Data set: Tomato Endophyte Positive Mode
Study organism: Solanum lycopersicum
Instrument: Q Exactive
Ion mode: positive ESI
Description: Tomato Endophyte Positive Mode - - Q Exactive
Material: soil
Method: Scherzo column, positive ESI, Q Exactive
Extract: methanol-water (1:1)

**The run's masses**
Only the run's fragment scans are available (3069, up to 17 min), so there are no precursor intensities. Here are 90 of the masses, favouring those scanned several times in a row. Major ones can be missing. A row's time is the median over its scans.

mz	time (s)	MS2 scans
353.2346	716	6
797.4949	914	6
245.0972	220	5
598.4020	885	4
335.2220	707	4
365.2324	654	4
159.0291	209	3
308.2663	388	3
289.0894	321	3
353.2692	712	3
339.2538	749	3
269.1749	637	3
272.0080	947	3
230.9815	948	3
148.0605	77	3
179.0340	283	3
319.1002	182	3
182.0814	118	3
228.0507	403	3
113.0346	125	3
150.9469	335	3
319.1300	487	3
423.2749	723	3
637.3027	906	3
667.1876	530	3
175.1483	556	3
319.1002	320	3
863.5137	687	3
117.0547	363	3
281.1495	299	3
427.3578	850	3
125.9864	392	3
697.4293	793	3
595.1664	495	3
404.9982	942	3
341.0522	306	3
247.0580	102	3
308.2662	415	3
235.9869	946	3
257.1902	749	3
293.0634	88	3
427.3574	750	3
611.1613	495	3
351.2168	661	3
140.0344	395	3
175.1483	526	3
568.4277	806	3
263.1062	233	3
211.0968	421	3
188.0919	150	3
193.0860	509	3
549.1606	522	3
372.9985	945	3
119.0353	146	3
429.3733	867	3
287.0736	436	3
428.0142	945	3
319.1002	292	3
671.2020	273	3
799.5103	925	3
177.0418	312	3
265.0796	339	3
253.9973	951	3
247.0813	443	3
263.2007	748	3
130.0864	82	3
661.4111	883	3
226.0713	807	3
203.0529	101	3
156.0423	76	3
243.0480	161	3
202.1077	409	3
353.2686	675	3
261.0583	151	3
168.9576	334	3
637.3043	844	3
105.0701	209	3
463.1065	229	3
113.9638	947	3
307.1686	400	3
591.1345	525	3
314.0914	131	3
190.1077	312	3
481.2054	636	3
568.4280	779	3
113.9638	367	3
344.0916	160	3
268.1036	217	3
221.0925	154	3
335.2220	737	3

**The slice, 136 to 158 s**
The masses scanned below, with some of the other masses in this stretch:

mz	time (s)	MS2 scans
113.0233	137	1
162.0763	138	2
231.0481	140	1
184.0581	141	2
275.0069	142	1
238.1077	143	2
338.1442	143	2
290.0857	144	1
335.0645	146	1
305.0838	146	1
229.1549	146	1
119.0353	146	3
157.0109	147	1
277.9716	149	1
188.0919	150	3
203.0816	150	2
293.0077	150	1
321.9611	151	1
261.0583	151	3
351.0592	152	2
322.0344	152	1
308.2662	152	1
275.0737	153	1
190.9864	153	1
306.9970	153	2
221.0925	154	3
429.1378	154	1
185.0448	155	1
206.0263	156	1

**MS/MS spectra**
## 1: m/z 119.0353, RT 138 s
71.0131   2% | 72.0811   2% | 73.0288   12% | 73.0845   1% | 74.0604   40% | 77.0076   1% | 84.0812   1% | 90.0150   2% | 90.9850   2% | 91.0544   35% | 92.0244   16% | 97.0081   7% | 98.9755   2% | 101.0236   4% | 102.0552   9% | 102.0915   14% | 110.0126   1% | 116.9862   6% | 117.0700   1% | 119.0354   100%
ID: Neutral losses: HCN to 92.0244. Composition C5H3N4+; not identified further. This scan alone may not settle the call.

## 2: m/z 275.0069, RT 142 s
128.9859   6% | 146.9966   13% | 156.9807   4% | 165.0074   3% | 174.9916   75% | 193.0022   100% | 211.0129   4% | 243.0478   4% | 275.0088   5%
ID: Likely metal adduct ion. (p = 0.89)

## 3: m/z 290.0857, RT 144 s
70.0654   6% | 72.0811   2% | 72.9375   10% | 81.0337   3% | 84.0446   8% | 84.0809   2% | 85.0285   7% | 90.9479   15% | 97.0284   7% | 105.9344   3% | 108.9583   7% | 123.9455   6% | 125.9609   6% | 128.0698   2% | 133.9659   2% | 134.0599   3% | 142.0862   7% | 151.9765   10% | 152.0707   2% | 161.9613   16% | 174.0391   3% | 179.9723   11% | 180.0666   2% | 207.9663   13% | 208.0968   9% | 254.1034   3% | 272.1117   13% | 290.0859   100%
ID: Low-mass fragments fit 85.0285 C4H5O2+, 84.0809 C5H10N+, 84.0446 C4H6NO+, 81.0337 C5H5O+, 70.0654 C4H8N+. Often a marker: 84.0446 (glutamate or glutamine fragment), 70.0654 (proline immonium); isomers are possible. Formula: undetermined. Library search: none.

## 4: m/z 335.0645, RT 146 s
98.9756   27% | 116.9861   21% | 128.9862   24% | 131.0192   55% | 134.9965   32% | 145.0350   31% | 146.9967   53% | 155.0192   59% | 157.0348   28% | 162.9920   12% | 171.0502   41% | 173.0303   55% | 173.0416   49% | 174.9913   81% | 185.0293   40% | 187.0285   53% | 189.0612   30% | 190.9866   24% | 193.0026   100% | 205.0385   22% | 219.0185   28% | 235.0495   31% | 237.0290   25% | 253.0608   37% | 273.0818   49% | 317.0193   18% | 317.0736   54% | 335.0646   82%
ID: Likely metal adduct ion. This scan alone may not settle the call. (p = 0.86)

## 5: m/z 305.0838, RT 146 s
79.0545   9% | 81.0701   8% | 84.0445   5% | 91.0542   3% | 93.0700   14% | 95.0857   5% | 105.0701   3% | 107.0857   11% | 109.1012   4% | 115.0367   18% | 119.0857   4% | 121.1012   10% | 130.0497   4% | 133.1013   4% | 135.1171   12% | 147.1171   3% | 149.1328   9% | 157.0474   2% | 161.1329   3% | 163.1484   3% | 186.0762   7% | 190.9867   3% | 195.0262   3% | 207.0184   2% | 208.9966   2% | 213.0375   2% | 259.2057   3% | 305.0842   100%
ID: C10H18NaO9+; most likely C10H18O9 as [M+Na]+. No structure assigned. This scan alone may not settle the call. (p = 0.87)

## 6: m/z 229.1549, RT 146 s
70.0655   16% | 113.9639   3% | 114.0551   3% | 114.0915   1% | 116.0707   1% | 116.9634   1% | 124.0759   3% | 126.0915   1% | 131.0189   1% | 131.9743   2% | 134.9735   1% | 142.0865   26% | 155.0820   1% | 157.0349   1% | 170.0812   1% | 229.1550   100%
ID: [M]+ of C11H21N2O3; best candidate, uncertain: Tmap, CC(C(=O)N1CCCC1C(=O)[O-])[N+](C)(C)C. (p = 0.68). Class: Carboxylic acids and derivatives.
Structure candidates for C11H20N2O3 [M]+, most likely first:
  Tmap, CC(C(=O)N1CCCC1C(=O)[O-])[N+](C)(C)C 68%
  not listed 32%

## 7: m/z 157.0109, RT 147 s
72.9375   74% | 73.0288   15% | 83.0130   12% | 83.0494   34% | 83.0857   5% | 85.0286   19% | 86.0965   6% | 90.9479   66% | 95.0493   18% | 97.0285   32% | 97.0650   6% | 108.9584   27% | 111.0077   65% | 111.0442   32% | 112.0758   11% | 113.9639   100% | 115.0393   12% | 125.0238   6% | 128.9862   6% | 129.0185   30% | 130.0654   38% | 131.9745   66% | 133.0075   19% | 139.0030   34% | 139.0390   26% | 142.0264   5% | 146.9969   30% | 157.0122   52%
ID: Tentative composition C4H6NaO5+. This scan alone may not settle the call. Much of the strong signal is not assigned to this ion.

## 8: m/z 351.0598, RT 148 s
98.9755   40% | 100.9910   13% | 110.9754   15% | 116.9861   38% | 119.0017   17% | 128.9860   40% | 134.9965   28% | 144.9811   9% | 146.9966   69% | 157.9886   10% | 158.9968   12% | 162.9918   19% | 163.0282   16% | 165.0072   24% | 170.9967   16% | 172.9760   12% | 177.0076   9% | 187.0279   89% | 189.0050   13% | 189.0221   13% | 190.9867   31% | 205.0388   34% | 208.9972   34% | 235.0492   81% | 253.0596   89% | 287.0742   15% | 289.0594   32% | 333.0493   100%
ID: Neutral losses: H2O to 333.0493, C6H12O6 to 170.9967. Formula candidates: C9H21O10P2+ 0.49. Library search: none.

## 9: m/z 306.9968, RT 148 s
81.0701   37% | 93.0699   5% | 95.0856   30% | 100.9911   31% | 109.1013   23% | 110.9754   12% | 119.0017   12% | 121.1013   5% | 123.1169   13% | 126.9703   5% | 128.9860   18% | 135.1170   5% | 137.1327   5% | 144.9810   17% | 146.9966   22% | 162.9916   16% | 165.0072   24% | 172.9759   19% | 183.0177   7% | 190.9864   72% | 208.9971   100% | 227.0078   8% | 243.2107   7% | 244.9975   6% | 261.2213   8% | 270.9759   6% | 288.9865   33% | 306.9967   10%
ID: Likely calcium adduct ion: CaC8H11O10+. (p = 0.92)

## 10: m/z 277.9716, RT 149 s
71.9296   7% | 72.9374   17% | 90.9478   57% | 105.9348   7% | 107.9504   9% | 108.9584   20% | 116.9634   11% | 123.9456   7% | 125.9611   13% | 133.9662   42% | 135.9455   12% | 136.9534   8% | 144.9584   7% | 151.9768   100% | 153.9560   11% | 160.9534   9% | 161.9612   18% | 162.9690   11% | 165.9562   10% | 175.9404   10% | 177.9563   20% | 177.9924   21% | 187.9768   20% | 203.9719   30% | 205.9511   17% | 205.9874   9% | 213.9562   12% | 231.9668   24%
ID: Likely inorganic or metal-containing ion. (p = 0.80)

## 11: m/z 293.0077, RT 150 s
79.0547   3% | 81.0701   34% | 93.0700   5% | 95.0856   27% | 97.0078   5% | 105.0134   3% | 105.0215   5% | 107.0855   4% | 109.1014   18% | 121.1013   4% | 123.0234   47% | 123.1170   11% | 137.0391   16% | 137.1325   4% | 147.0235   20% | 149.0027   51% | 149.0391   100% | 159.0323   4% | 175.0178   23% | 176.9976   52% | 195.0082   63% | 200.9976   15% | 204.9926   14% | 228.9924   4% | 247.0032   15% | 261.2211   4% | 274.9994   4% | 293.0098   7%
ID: Neutral losses: CH2O2 to 247.0032. Low-mass fragments fit 81.0701 C6H9+. Formula candidates: C8H11N2O6P2+ 0.09. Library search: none.

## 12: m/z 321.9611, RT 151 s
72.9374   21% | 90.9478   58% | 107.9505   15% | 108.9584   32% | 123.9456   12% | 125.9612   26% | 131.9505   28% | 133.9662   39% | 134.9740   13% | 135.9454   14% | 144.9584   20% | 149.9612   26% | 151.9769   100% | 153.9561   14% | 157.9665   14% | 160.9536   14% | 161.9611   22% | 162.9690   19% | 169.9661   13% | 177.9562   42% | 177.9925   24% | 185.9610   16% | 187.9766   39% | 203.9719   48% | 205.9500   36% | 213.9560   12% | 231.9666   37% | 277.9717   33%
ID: Likely inorganic or metal-containing ion. (p = 0.80)

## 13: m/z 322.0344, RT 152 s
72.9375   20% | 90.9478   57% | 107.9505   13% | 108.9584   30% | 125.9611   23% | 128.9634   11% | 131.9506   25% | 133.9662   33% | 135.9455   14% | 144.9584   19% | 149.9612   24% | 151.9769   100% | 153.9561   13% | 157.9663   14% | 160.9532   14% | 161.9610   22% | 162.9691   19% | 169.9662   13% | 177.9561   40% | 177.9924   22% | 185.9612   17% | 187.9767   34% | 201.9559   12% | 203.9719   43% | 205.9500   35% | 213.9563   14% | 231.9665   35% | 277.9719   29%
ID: Likely inorganic or metal-containing ion. (p = 0.80)

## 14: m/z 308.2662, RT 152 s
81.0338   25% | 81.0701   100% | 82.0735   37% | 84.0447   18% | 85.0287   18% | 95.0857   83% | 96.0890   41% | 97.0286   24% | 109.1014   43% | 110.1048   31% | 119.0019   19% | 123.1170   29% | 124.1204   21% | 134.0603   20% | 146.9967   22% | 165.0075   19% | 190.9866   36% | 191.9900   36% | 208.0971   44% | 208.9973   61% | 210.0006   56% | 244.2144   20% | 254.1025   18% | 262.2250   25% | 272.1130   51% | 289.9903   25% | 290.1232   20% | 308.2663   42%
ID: Neutral losses: C2H6O to 262.2250. Tentative composition C20H35O2+. What was isolated is the M+1 isotope of that ion.

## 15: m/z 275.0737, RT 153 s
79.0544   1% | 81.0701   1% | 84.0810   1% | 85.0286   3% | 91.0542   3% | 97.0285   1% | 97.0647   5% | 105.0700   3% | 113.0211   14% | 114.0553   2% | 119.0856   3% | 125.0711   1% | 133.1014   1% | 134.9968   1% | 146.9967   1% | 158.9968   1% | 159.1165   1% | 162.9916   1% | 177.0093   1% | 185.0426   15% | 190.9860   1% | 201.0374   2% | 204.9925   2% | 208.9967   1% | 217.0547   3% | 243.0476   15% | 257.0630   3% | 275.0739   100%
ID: C9H16NaO8+; most likely C9H16O8 as [M+Na]+. No structure assigned. (p = 0.97)

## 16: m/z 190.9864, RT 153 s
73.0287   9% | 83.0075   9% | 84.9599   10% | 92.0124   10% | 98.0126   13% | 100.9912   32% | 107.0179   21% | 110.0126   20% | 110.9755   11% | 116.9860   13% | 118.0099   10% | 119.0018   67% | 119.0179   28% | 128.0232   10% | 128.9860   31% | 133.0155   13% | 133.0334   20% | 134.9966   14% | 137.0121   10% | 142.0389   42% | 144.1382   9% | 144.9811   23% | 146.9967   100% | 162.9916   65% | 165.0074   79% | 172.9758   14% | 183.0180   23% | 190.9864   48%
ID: Likely calcium adduct ion: CaC4H7O6+. (p = 0.67)

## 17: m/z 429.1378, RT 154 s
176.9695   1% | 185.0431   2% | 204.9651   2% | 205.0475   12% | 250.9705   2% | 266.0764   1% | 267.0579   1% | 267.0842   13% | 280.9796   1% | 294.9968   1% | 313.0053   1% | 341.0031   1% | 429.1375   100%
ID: Neutral losses: C6H10O5 to 267.0842. [M+Na]+ of C17H26O11; a weak lead is COc1cc(C(O)C(O)CO)cc(OC)c1OC1OC(CO)C(O)C(O)C1O or something close to it. (p = 0.66) Class: Organooxygen compounds.

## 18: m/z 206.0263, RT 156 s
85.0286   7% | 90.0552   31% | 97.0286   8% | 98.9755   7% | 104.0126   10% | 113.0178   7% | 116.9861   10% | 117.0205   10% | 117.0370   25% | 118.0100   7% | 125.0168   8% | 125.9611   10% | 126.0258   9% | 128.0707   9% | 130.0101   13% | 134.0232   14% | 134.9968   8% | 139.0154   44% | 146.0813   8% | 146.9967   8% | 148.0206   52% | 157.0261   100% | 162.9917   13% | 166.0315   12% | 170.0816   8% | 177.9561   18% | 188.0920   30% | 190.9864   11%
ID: Formula: undetermined. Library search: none.

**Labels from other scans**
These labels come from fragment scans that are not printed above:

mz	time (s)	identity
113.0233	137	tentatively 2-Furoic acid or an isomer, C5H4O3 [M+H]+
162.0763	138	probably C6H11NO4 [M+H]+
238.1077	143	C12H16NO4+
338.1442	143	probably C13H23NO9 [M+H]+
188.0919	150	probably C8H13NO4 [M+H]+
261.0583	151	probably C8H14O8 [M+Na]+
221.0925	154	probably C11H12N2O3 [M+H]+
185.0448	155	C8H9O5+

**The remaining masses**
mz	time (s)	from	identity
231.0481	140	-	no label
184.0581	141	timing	probably [M+Na]+ of the molecule that gives 162.0763 (C6H11NO4)
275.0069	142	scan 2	probably a metal adduct ion
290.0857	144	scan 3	no label
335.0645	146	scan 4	probably a metal adduct ion
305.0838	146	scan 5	probably C10H18O9 [M+Na]+
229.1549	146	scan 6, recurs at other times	tentatively Tmap, C11H21N2O3 [M]+ (perhaps background, or a peak's tail)
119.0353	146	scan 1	probably C5H3N4+
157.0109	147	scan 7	tentatively C4H6NaO5+ (the spectrum may be mixed)
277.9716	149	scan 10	probably an inorganic or metal-containing ion
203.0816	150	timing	probably [M+H-H2O]+ of the molecule that gives 221.0925 (C11H12N2O3)
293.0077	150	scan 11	no label
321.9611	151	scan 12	probably an inorganic or metal-containing ion
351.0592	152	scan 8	no label
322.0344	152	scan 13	probably an inorganic or metal-containing ion
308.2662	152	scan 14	perhaps an isotope peak of C20H35O2+
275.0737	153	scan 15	probably C9H16O8 [M+Na]+
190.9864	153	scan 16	probably a calcium adduct ion
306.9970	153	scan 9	probably a calcium adduct ion
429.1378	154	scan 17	tentatively COc1cc(C(O)C(O)CO)cc(OC)c1OC1OC(CO)C(O)C(O)C1O or an isomer, C17H26O11 [M+Na]+
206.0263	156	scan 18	no label

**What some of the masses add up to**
- At 138 s, 2 masses probably come from one molecule, C6H11NO4: 162.0763 [M+H]+ and 184.0581 [M+Na]+.
- At 154 s, 2 masses probably come from one molecule, C11H12N2O3: 221.0925 [M+H]+ and 203.0816 [M+H-H2O]+.